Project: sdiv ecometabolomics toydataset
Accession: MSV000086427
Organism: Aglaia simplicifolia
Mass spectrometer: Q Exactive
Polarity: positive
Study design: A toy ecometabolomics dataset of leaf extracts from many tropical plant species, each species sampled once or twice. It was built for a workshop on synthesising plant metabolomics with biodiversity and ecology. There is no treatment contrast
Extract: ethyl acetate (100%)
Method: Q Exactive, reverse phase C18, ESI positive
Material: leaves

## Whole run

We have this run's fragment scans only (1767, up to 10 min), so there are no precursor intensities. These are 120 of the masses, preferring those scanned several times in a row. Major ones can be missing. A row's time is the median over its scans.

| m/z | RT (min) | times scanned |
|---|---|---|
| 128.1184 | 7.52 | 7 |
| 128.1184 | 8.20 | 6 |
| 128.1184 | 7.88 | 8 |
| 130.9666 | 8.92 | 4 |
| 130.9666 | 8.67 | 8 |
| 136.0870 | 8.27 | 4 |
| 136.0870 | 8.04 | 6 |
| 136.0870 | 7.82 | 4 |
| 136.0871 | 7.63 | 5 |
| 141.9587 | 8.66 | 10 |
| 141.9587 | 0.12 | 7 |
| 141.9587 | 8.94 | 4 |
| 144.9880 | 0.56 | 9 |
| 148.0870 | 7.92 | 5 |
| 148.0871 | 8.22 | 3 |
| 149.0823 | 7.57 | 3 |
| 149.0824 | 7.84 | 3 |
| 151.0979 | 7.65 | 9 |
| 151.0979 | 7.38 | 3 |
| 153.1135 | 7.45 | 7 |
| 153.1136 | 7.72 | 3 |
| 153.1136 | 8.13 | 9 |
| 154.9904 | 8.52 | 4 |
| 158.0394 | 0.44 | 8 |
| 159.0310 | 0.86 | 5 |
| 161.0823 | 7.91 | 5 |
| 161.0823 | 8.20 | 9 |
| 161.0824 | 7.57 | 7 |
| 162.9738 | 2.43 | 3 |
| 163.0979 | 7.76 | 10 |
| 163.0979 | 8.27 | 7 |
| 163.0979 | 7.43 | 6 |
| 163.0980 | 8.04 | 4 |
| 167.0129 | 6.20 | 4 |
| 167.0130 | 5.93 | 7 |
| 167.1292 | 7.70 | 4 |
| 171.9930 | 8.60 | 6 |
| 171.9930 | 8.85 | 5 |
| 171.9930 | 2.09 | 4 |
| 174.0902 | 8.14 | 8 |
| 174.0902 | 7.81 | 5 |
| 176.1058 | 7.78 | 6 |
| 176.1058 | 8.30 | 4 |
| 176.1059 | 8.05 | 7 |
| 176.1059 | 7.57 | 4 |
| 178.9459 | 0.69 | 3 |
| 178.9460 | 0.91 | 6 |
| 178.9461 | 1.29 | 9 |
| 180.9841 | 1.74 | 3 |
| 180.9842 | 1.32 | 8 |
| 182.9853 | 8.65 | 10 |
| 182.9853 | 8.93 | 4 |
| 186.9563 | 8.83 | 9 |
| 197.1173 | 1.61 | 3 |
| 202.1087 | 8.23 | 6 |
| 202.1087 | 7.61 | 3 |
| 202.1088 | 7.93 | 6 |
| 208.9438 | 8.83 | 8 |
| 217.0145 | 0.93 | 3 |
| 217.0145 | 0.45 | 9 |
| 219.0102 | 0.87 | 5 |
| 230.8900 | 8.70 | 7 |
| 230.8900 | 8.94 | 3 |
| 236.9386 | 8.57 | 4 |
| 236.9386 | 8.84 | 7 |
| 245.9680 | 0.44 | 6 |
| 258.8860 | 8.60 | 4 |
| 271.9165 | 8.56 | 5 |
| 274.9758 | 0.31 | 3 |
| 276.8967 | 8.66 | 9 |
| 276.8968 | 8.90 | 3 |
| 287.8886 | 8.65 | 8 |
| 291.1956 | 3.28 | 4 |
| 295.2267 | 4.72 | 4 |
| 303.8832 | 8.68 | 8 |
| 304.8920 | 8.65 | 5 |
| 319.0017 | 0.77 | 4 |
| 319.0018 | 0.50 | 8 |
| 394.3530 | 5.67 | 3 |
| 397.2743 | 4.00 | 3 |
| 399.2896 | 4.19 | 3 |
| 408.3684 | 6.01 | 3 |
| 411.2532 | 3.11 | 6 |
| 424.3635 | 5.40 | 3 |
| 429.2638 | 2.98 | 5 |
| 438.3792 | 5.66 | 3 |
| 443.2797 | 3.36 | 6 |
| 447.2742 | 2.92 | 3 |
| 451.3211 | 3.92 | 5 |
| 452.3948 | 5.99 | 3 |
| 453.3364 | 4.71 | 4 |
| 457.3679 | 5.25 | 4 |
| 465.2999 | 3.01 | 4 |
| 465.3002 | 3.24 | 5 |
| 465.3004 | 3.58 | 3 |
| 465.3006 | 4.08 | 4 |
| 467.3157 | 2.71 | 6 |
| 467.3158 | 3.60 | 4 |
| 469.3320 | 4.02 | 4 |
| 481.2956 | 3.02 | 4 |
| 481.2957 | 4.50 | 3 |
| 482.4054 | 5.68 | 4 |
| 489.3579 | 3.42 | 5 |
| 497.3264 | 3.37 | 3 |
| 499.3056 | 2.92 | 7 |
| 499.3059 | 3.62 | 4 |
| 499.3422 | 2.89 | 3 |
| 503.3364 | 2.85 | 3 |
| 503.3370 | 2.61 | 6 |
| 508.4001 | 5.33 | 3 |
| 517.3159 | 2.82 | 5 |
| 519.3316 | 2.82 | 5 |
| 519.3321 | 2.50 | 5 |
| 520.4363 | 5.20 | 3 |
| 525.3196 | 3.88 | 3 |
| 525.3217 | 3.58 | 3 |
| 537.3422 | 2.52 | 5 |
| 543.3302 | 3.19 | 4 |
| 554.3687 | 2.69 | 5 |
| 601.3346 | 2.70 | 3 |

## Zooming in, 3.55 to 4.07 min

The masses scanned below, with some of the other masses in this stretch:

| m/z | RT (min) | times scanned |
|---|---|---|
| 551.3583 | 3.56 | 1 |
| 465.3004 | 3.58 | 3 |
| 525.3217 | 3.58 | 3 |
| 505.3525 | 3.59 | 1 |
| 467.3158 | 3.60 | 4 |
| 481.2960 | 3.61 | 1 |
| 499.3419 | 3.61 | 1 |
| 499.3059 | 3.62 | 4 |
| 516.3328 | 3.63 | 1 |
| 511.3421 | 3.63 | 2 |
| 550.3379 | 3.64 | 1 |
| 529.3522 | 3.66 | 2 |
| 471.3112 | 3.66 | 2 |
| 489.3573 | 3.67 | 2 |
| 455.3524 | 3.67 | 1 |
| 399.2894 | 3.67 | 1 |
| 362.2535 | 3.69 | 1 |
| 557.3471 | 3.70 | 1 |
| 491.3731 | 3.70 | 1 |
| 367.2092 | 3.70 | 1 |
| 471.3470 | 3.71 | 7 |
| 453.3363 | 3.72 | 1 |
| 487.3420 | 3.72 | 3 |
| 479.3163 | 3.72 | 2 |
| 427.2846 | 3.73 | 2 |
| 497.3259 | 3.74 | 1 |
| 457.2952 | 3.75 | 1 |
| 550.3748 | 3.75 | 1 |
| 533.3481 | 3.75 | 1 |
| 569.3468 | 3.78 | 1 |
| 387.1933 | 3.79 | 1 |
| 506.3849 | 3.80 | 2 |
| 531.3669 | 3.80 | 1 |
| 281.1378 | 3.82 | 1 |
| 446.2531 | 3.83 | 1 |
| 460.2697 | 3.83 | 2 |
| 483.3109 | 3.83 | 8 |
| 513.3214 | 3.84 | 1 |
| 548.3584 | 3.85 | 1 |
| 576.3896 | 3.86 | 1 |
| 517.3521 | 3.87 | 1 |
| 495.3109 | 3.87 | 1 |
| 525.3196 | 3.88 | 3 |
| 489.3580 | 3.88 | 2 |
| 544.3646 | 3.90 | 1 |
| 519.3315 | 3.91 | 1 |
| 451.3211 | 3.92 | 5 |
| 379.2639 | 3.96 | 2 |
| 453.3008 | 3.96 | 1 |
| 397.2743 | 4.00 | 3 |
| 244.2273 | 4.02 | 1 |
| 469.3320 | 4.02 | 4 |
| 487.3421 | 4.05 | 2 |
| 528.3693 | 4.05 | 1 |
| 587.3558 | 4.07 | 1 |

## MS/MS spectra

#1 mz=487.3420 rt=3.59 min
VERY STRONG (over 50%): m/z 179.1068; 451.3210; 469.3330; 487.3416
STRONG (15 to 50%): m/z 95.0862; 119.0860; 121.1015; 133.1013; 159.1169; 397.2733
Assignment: Ion formula C30H47O5+; adduct and structure open. (p = 1.00).
Annotated peaks:
  m/z 487.3416 C30H47O5+ precursor
  m/z 469.3330 C30H45O4+ loss of H2O
  m/z 451.3210 C30H43O3+ loss of 2 H2O
  m/z 397.2733 C26H37O3+ loss of C4H10O2
  m/z 179.1068 C11H15O2+
  m/z 159.1169 C12H15+
  m/z 121.1015 C9H13+
  m/z 119.0860 C9H11+
  m/z 95.0862 C7H11+

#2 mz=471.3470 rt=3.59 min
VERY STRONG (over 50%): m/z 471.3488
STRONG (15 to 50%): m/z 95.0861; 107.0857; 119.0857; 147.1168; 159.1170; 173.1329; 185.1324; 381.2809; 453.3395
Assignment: Ion formula C30H47O4+; adduct and structure open. (p = 1.00).
Annotated peaks:
  m/z 471.3488 C30H47O4+ precursor
  m/z 453.3395 C30H45O3+ loss of H2O
  m/z 381.2809 C26H37O2+ loss of C4H10O2
  m/z 185.1324 C14H17+
  m/z 173.1329 C13H17+
  m/z 159.1170 C12H15+
  m/z 147.1168 C11H15+
  m/z 119.0857 C9H11+
  m/z 107.0857 C8H11+
  m/z 95.0861 C7H11+

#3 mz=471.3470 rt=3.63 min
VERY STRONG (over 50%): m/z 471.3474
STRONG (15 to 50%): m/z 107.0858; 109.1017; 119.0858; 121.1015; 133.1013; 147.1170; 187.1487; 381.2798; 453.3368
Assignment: Ion formula C30H47O4+; adduct and structure open. (p = 1.00).
Annotated peaks:
  m/z 471.3474 C30H47O4+ precursor
  m/z 453.3368 C30H45O3+ loss of H2O
  m/z 381.2798 C26H37O2+ loss of C4H10O2
  m/z 187.1487 C14H19+
  m/z 147.1170 C11H15+
  m/z 121.1015 C9H13+
  m/z 119.0858 C9H11+
  m/z 109.1017 C8H13+
  m/z 107.0858 C8H11+

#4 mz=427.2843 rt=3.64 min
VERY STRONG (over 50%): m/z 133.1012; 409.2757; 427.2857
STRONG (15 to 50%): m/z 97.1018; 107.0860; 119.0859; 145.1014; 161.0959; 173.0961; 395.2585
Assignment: Ion formula C27H39O4+; adduct and structure open. (p = 0.97).
Annotated peaks:
  m/z 427.2857 C27H39O4+ precursor
  m/z 409.2757 C27H37O3+ loss of H2O
  m/z 395.2585 C26H35O3+ loss of CH4O
  m/z 173.0961 C12H13O+
  m/z 161.0959 C11H13O+
  m/z 145.1014 C11H13+
  m/z 119.0859 C9H11+
  m/z 107.0860 C8H11+
  m/z 97.1018 C7H13+

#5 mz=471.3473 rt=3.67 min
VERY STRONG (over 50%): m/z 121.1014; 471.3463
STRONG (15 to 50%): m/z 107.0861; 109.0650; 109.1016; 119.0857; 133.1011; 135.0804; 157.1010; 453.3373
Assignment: Ion formula C30H47O4+; adduct and structure open. (p = 1.00).
Annotated peaks:
  m/z 471.3463 C30H47O4+ precursor
  m/z 453.3373 C30H45O3+ loss of H2O
  m/z 157.1010 C12H13+
  m/z 135.0804 C9H11O+
  m/z 121.1014 C9H13+
  m/z 119.0857 C9H11+
  m/z 109.1016 C8H13+
  m/z 109.0650 C7H9O+
  m/z 107.0861 C8H11+

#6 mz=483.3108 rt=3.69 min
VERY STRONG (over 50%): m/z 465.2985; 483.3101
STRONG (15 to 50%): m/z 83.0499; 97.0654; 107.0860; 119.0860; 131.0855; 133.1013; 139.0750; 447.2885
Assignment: Ion formula C30H43O5+; adduct and structure open. (p = 0.99).
Annotated peaks:
  m/z 483.3101 C30H43O5+ precursor
  m/z 139.0750 C8H11O2+
  m/z 131.0855 C10H11+
  m/z 119.0860 C9H11+
  m/z 107.0860 C8H11+
  m/z 97.0654 C6H9O+
  m/z 83.0499 C5H7O+

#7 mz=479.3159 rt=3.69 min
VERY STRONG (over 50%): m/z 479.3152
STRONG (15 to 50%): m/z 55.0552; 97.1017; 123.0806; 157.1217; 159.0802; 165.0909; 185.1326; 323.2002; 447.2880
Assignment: Tentative composition C31H43O4+. Another ion of the same compound would help confirm this. (p = 0.76).
Annotated peaks:
  m/z 479.3152 C31H43O4+ precursor
  m/z 323.2002 C22H27O2+
  m/z 185.1326 C14H17+
  m/z 165.0909 C10H13O2+
  m/z 159.0802 C11H11O+
  m/z 123.0806 C8H11O+
  m/z 97.1017 C7H13+
  m/z 55.0552 C4H7+

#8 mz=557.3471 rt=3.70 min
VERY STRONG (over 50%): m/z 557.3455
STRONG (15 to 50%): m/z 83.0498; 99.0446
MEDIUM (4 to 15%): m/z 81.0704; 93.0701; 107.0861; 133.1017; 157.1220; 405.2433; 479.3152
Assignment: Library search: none. Formula: undetermined. By mass alone: 107.0861 C8H11+, 99.0446 C5H7O2+, 93.0701 C7H9+, 83.0498 C5H7O+, 81.0704 C6H9+.

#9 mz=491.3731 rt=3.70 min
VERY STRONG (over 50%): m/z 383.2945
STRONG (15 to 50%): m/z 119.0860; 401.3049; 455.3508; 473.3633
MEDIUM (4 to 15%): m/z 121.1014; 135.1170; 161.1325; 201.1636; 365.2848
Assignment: Ion formula C30H51O5+; adduct and structure open. (p = 0.99).
Annotated peaks:
  m/z 473.3633 C30H49O4+ loss of H2O
  m/z 401.3049 C26H41O3+ loss of C4H10O2
  m/z 201.1636 C15H21+
  m/z 161.1325 C12H17+
  m/z 135.1170 C10H15+
  m/z 121.1014 C9H13+
  m/z 119.0860 C9H11+

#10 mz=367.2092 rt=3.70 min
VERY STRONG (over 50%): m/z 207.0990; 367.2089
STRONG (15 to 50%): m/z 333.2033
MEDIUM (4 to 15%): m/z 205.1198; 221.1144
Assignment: Tentative composition C18H32NaO6+. (p = 0.60).
Ranked candidates for C18H32O6 [M+Na]+:
  CCCCCC(OO)C1CC(C=CCCCCCCC(=O)O)OO1 (in silico), p=14%
  not listed, p=86%
Annotated peaks:
  m/z 367.2089 C18H32NaO6+ precursor
  m/z 207.0990 C10H16NaO3+
  m/z 205.1198 C11H18NaO2+

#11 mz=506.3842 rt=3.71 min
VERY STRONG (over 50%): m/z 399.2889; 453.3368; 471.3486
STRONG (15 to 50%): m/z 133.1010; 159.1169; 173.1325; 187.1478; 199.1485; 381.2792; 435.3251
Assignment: Likely formula C30H48O5 ([M+NH4]+, ion C30H52NO5+). (p = 0.99).
Ranked candidates for C30H48O5 [M+NH4]+:
  CC1CC(C(O)C(C)(C)O)OC2C1C1(C)CCC34CC35CCC(=O)C(C)(C)C5CCC4C1(C)C2O, p=31%
  alisol F, CC1CC(C(O)C(C)(C)O)OC2CC3(C)C(=C12)CC(O)C1C2(C)CCC(=O)C(C)(C)C2CCC13C, p=13%
  not listed, p=56%
Annotated peaks:
  m/z 471.3486 C30H47O4+ loss of H2O + NH3
  m/z 453.3368 C30H45O3+ loss of 2 H2O + NH3
  m/z 199.1485 C15H19+
  m/z 187.1478 C14H19+
  m/z 173.1325 C13H17+
  m/z 159.1169 C12H15+

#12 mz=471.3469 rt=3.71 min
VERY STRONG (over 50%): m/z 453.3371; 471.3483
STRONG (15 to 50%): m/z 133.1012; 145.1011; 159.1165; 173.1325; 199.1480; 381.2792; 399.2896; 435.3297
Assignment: Ion formula C30H47O4+; adduct and structure open. (p = 1.00).
Annotated peaks:
  m/z 471.3483 C30H47O4+ precursor
  m/z 453.3371 C30H45O3+ loss of H2O
  m/z 399.2896 C26H39O3+ loss of C4H8O
  m/z 381.2792 C26H37O2+ loss of C4H10O2
  m/z 199.1480 C15H19+
  m/z 173.1325 C13H17+
  m/z 159.1165 C12H15+
  m/z 145.1011 C11H13+

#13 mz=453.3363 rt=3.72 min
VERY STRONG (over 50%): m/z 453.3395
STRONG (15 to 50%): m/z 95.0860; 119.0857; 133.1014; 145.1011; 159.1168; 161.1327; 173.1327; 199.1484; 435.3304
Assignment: Elutes with scan 11, and together they fit one molecule, C30H48O5, as [M+NH4]+ there and [M+H-2H2O]+ here. That would make the ion C30H45O3+.
Annotated peaks:
  m/z 453.3395 C30H45O3+ precursor
  m/z 199.1484 C15H19+
  m/z 173.1327 C13H17+
  m/z 161.1327 C12H17+
  m/z 159.1168 C12H15+
  m/z 145.1011 C11H13+
  m/z 119.0857 C9H11+
  m/z 95.0860 C7H11+

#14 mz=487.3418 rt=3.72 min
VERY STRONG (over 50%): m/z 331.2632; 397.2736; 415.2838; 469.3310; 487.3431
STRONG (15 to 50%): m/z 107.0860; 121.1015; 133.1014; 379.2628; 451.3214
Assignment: Ion formula C30H47O5+; adduct and structure open. (p = 1.00).
Annotated peaks:
  m/z 487.3431 C30H47O5+ precursor
  m/z 469.3310 C30H45O4+ loss of H2O
  m/z 451.3214 C30H43O3+ loss of 2 H2O
  m/z 415.2838 C26H39O4+ loss of C4H8O
  m/z 397.2736 C26H37O3+ loss of C4H10O2
  m/z 331.2632 C22H35O2+
  m/z 121.1015 C9H13+
  m/z 107.0860 C8H11+

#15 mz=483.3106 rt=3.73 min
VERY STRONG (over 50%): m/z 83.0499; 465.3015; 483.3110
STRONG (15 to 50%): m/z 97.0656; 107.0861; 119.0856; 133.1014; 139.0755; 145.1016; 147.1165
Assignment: Ion formula C30H43O5+; adduct and structure open. (p = 0.99).
Annotated peaks:
  m/z 483.3110 C30H43O5+ precursor
  m/z 465.3015 C30H41O4+ loss of H2O
  m/z 147.1165 C11H15+
  m/z 145.1016 C11H13+
  m/z 139.0755 C8H11O2+
  m/z 119.0856 C9H11+
  m/z 107.0861 C8H11+
  m/z 97.0656 C6H9O+
  m/z 83.0499 C5H7O+

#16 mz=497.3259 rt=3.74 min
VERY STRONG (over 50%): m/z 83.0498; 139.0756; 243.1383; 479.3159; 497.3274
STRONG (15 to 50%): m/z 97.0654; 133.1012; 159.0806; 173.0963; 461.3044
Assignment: Tentative composition C31H45O5+. (p = 0.81).
Annotated peaks:
  m/z 497.3274 C31H45O5+ precursor
  m/z 479.3159 C31H43O4+ loss of H2O
  m/z 461.3044 C31H41O3+ loss of 2 H2O
  m/z 243.1383 C16H19O2+
  m/z 173.0963 C12H13O+
  m/z 159.0806 C11H11O+
  m/z 139.0756 C8H11O2+
  m/z 97.0654 C6H9O+
  m/z 83.0498 C5H7O+

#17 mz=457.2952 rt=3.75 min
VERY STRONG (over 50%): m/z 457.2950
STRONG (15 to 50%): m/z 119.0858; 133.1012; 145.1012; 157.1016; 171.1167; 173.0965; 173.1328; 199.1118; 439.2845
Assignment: Ion formula C28H41O5+; adduct and structure open. (p = 0.99).
Annotated peaks:
  m/z 457.2950 C28H41O5+ precursor
  m/z 439.2845 C28H39O4+ loss of H2O
  m/z 199.1118 C14H15O+
  m/z 173.1328 C13H17+
  m/z 173.0965 C12H13O+
  m/z 171.1167 C13H15+
  m/z 157.1016 C12H13+
  m/z 145.1012 C11H13+
  m/z 119.0858 C9H11+

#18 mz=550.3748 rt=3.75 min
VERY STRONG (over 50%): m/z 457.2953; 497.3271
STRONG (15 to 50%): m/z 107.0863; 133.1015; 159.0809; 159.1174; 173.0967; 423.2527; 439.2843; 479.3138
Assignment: Tentative composition C31H52NO7+. (p = 0.59).
Annotated peaks:
  m/z 497.3271 C31H45O5+ loss of 2 H2O + NH3
  m/z 457.2953 C28H41O5+
  m/z 439.2843 C28H39O4+
  m/z 173.0967 C12H13O+
  m/z 159.1174 C12H15+
  m/z 159.0809 C11H11O+
  m/z 107.0863 C8H11+

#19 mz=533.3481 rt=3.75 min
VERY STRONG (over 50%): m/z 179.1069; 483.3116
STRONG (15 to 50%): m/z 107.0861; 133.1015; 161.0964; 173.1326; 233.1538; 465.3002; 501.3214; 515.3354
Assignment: Ion formula C31H49O7+; adduct and structure open. (p = 0.99).
Annotated peaks:
  m/z 501.3214 C30H45O6+ loss of CH4O
  m/z 483.3116 C30H43O5+
  m/z 465.3002 C30H41O4+
  m/z 233.1538 C15H21O2+
  m/z 179.1069 C11H15O2+
  m/z 173.1326 C13H17+
  m/z 161.0964 C11H13O+
  m/z 107.0861 C8H11+

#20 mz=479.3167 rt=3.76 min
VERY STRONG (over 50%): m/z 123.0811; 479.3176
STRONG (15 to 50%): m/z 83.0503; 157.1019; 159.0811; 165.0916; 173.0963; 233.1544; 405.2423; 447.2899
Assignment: Tentative composition C31H43O4+. (p = 0.78).
Annotated peaks:
  m/z 479.3176 C31H43O4+ precursor
  m/z 447.2899 C30H39O3+ loss of CH4O
  m/z 405.2423 C27H33O3+ loss of C4H10O
  m/z 233.1544 C15H21O2+
  m/z 173.0963 C12H13O+
  m/z 165.0916 C10H13O2+
  m/z 159.0811 C11H11O+
  m/z 157.1019 C12H13+
  m/z 123.0811 C8H11O+
  m/z 83.0503 C5H7O+

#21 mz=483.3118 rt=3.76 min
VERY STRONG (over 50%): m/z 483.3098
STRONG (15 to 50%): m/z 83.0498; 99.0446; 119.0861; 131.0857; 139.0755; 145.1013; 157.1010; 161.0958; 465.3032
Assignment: Ion formula C30H43O5+; adduct and structure open. Possibly formed in the source. (p = 0.91).
Annotated peaks:
  m/z 483.3098 C30H43O5+ precursor
  m/z 465.3032 C30H41O4+ loss of H2O
  m/z 161.0958 C11H13O+
  m/z 157.1010 C12H13+
  m/z 145.1013 C11H13+
  m/z 139.0755 C8H11O2+
  m/z 131.0857 C10H11+
  m/z 119.0861 C9H11+
  m/z 99.0446 C5H7O2+
  m/z 83.0498 C5H7O+

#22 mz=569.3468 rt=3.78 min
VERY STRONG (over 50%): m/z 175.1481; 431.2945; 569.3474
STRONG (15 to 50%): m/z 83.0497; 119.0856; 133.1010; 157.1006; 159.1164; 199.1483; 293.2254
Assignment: Tentative composition C34H49O7+. (p = 0.80).
Annotated peaks:
  m/z 569.3474 C34H49O7+ precursor
  m/z 431.2945 C30H39O2+
  m/z 199.1483 C15H19+
  m/z 175.1481 C13H19+
  m/z 159.1164 C12H15+
  m/z 119.0856 C9H11+
  m/z 83.0497 C5H7O+

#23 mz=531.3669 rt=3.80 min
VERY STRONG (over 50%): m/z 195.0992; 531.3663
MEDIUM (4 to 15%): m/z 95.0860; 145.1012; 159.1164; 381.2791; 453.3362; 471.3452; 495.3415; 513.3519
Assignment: Tentative composition C30H52NaO6+. (p = 0.80).
Annotated peaks:
  m/z 531.3663 C30H52NaO6+ precursor
  m/z 471.3452 C28H48NaO4+ loss of C2H4O2
  m/z 381.2791 C24H38NaO2+
  m/z 195.0992 C9H16NaO3+
  m/z 159.1164 C12H15+
  m/z 145.1012 C11H13+
  m/z 95.0860 C7H11+

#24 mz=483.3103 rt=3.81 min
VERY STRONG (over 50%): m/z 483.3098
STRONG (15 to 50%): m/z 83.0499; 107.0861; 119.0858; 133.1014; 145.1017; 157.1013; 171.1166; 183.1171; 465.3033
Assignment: Ion formula C30H43O5+; adduct and structure open. Another ion of the same compound would help confirm this. (p = 0.98).
Annotated peaks:
  m/z 483.3098 C30H43O5+ precursor
  m/z 465.3033 C30H41O4+ loss of H2O
  m/z 183.1171 C14H15+
  m/z 171.1166 C13H15+
  m/z 157.1013 C12H13+
  m/z 145.1017 C11H13+
  m/z 119.0858 C9H11+
  m/z 107.0861 C8H11+
  m/z 83.0499 C5H7O+

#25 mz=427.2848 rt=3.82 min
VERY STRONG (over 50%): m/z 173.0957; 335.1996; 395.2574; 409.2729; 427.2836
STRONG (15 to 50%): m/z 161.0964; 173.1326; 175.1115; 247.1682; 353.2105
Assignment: Tentative composition C27H39O4+. (p = 0.78).
Annotated peaks:
  m/z 427.2836 C27H39O4+ precursor
  m/z 175.1115 C12H15O+
  m/z 173.1326 C13H17+
  m/z 173.0957 C12H13O+
  m/z 161.0964 C11H13O+

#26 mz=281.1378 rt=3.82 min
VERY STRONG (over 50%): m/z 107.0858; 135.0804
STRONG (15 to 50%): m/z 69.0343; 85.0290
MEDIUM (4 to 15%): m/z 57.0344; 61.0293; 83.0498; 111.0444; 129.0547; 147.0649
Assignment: Ion formula C15H21O5+; adduct and structure open. (p = 1.00).
Ranked candidates for C15H22O6 [M+H-H2O]+:
  Cc1ccc(C2OC(CO)C(O)C(C(O)CO)O2)cc1C, p=27%
  Cc1ccc(C2OCC(O)C(C(O)C(O)CO)O2)cc1C, p=9%
  Cc1ccc(C2OCC(O)C(C(O)C(O)CO)O2)c(C)c1, p=7%
  not listed, p=57%
Annotated peaks:
  m/z 147.0649 C6H11O4+
  m/z 135.0804 C9H11O+
  m/z 129.0547 C6H9O3+
  m/z 111.0444 C6H7O2+
  m/z 107.0858 C8H11+
  m/z 85.0290 C4H5O2+
  m/z 83.0498 C5H7O+
  m/z 69.0343 C4H5O+
  m/z 61.0293 C2H5O2+
  m/z 57.0344 C3H5O+

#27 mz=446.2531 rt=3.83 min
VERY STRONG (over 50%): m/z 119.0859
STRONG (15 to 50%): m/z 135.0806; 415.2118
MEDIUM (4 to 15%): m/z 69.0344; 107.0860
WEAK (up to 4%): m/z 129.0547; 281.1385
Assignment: Likely formula C25H32O6 ([M+NH4]+, ion C25H36NO6+). (p = 0.90).
Ranked candidates for C25H32O6 [M+NH4]+:
  Cc1ccc(C2OC(C(O)CO)C3OC(c4ccc(C)c(C)c4)OC(C)C3O2)cc1C, p=13%
  Cc1ccc(C2OC3COC(c4ccc(C(C)C)cc4)OC3C(C(O)CO)O2)cc1C, p=9%
  Cc1ccc(C2OCC3OC(c4ccc(C(C)C)cc4)OC(C(O)CO)C3O2)cc1C, p=5%
  not listed, p=73%
Annotated peaks:
  m/z 415.2118 C24H31O6+ loss of CH5N
  m/z 135.0806 C9H11O+
  m/z 119.0859 C9H11+
  m/z 107.0860 C8H11+
  m/z 69.0344 C4H5O+

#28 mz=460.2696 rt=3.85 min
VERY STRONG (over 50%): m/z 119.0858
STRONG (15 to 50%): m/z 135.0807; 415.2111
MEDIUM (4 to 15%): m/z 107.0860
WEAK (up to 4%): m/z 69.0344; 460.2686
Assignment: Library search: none. Formula candidates: C26H38NO6+, score 0.85. If C26H38NO6+: assigned product ions: 415.2111 C24H31O6+, 135.0807 C9H11O+, 119.0858 C9H11+, 107.0860 C8H11+.

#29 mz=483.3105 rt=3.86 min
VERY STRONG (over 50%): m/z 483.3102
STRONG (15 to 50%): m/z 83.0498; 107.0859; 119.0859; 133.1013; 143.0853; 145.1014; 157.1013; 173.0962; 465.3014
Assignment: Ion formula C30H43O5+; adduct and structure open. (p = 0.99).
Annotated peaks:
  m/z 483.3102 C30H43O5+ precursor
  m/z 465.3014 C30H41O4+ loss of H2O
  m/z 173.0962 C12H13O+
  m/z 157.1013 C12H13+
  m/z 145.1014 C11H13+
  m/z 143.0853 C11H11+
  m/z 119.0859 C9H11+
  m/z 107.0859 C8H11+
  m/z 83.0498 C5H7O+

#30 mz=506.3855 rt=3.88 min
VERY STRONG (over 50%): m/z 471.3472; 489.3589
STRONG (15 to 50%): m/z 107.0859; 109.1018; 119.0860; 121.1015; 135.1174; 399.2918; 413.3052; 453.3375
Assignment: Tentative composition C30H52NO5+. (p = 0.83).
Annotated peaks:
  m/z 489.3589 C30H49O5+ loss of NH3
  m/z 471.3472 C30H47O4+ loss of H2O + NH3
  m/z 453.3375 C30H45O3+ loss of 2 H2O + NH3
  m/z 413.3052 C27H41O3+
  m/z 135.1174 C10H15+
  m/z 121.1015 C9H13+
  m/z 119.0860 C9H11+
  m/z 109.1018 C8H13+
  m/z 107.0859 C8H11+

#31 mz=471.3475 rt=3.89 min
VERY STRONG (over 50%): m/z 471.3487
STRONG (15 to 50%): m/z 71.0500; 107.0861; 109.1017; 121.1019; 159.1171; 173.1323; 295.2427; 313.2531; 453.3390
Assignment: Ion formula C30H47O4+; adduct and structure open. (p = 1.00).
Annotated peaks:
  m/z 471.3487 C30H47O4+ precursor
  m/z 453.3390 C30H45O3+ loss of H2O
  m/z 313.2531 C22H33O+
  m/z 295.2427 C22H31+
  m/z 173.1323 C13H17+
  m/z 159.1171 C12H15+
  m/z 121.1019 C9H13+
  m/z 109.1017 C8H13+
  m/z 107.0861 C8H11+
  m/z 71.0500 C4H7O+

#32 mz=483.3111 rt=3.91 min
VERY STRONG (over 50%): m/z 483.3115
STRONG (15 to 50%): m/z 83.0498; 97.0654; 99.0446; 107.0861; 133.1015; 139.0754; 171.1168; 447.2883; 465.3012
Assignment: Ion formula C30H43O5+; adduct and structure open. (p = 0.99).
Annotated peaks:
  m/z 483.3115 C30H43O5+ precursor
  m/z 465.3012 C30H41O4+ loss of H2O
  m/z 171.1168 C13H15+
  m/z 139.0754 C8H11O2+
  m/z 107.0861 C8H11+
  m/z 99.0446 C5H7O2+
  m/z 97.0654 C6H9O+
  m/z 83.0498 C5H7O+

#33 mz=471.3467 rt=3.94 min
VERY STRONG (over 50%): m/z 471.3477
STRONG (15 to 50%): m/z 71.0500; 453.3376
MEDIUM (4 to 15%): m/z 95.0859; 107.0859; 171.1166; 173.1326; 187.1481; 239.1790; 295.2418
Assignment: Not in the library, but it fragments like Dehydroeburicoic acid (C=C(CCC(C(=O)O)C1CCC2(C)C3=CCC4C(C)(CCC(O)C4(C)C)C3=CCC12C)C(C)C) offset by +1.9793 = +O -CH2. So [M+H]+ of C30H46O4. The scaffold is a hypothesis.
Annotated peaks:
  m/z 471.3477 C30H47O4+ precursor
  m/z 453.3376 C30H45O3+ loss of H2O
  m/z 295.2418 C22H31+
  m/z 187.1481 C14H19+
  m/z 173.1326 C13H17+
  m/z 171.1166 C13H15+
  m/z 107.0859 C8H11+
  m/z 95.0859 C7H11+
  m/z 71.0500 C4H7O+

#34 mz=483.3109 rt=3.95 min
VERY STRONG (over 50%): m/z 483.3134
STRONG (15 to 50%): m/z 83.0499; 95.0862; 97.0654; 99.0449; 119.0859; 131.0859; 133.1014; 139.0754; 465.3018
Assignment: Ion formula C30H43O5+; adduct and structure open. (p = 0.99).
Annotated peaks:
  m/z 483.3134 C30H43O5+ precursor
  m/z 465.3018 C30H41O4+ loss of H2O
  m/z 139.0754 C8H11O2+
  m/z 131.0859 C10H11+
  m/z 119.0859 C9H11+
  m/z 99.0449 C5H7O2+
  m/z 97.0654 C6H9O+
  m/z 95.0862 C7H11+
  m/z 83.0499 C5H7O+

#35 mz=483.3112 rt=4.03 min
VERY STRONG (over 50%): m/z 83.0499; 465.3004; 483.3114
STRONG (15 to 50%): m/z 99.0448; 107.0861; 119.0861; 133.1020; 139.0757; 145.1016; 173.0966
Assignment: Ion formula C30H43O5+; adduct and structure open. (p = 0.99).
Annotated peaks:
  m/z 483.3114 C30H43O5+ precursor
  m/z 465.3004 C30H41O4+ loss of H2O
  m/z 173.0966 C12H13O+
  m/z 145.1016 C11H13+
  m/z 139.0757 C8H11O2+
  m/z 119.0861 C9H11+
  m/z 107.0861 C8H11+
  m/z 99.0448 C5H7O2+
  m/z 83.0499 C5H7O+

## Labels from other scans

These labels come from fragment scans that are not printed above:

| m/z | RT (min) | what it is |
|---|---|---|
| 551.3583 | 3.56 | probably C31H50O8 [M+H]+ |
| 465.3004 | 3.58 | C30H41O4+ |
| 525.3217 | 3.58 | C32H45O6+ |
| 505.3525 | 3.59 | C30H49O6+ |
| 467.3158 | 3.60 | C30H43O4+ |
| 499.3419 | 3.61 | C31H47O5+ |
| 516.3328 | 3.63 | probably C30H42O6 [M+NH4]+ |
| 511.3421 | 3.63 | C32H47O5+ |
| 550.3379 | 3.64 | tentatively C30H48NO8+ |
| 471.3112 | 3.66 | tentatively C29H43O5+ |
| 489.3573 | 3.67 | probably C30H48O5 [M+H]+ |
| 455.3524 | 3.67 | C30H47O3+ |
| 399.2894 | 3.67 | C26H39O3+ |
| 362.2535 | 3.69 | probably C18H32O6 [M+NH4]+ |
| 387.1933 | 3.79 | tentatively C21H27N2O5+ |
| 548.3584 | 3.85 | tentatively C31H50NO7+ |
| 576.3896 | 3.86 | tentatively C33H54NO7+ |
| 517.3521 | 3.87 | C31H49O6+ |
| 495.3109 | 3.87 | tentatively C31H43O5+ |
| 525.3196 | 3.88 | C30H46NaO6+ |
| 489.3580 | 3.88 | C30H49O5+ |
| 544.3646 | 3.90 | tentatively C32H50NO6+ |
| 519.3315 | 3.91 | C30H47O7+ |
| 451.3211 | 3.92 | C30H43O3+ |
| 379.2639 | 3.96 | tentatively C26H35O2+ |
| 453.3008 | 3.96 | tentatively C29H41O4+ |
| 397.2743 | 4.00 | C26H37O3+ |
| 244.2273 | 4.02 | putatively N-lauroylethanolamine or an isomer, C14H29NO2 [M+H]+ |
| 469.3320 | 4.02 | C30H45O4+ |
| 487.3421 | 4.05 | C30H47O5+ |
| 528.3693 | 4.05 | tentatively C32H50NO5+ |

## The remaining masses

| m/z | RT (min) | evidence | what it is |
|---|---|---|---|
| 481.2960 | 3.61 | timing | probably [M+H-H2O]+ of the molecule that gives 516.3328 (C30H42O6) |
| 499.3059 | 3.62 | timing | probably [M+H]+ of the molecule that gives 516.3328 (C30H42O6) |
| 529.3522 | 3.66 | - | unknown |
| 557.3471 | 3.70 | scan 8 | unknown |
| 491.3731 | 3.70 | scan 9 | C30H51O5+ |
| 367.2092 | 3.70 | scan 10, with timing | probably [M+Na]+ of the molecule that gives 362.2535 (C18H32O6) |
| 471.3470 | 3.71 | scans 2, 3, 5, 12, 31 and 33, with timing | probably [M+H-H2O]+ of the molecule that gives 489.3573 (C30H48O5) |
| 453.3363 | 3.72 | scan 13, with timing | probably [M+H-2H2O]+ of the molecule that gives 506.3849 (C30H48O5) |
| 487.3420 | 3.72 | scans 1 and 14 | C30H47O5+ |
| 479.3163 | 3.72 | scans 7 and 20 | tentatively C31H43O4+ |
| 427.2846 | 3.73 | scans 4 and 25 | C27H39O4+ |
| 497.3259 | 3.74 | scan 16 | tentatively C31H45O5+ |
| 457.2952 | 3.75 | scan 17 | C28H41O5+ |
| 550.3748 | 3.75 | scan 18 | tentatively C31H52NO7+ |
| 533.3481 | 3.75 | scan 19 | C31H49O7+ |
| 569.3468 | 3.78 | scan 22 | tentatively C34H49O7+ |
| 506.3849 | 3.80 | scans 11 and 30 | probably C30H48O5 [M+NH4]+ |
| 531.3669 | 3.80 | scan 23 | tentatively C30H52NaO6+ |
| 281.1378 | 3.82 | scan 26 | C15H21O5+ |
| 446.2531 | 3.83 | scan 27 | probably C25H32O6 [M+NH4]+ |
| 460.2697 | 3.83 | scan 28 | unknown |
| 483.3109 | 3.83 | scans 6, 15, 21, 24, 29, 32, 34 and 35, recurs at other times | C30H43O5+ (perhaps background, or a peak's tail) |
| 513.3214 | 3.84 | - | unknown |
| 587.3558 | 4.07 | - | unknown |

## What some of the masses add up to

- At 3.63 min, 3 masses probably come from one molecule, C30H42O6: 516.3328 [M+NH4]+, 499.3059 [M+H]+ and 481.2960 [M+H-H2O]+.
- At 3.67 min, 2 masses probably come from one molecule, C30H48O5: 489.3573 [M+H]+ and 471.3470 [M+H-H2O]+.
- At 3.69 min, 2 masses probably come from one molecule, C18H32O6: 362.2535 [M+NH4]+ and 367.2092 [M+Na]+.
- At 3.80 min, 2 masses probably come from one molecule, C30H48O5: 506.3849 [M+NH4]+ and 453.3363 [M+H-2H2O]+.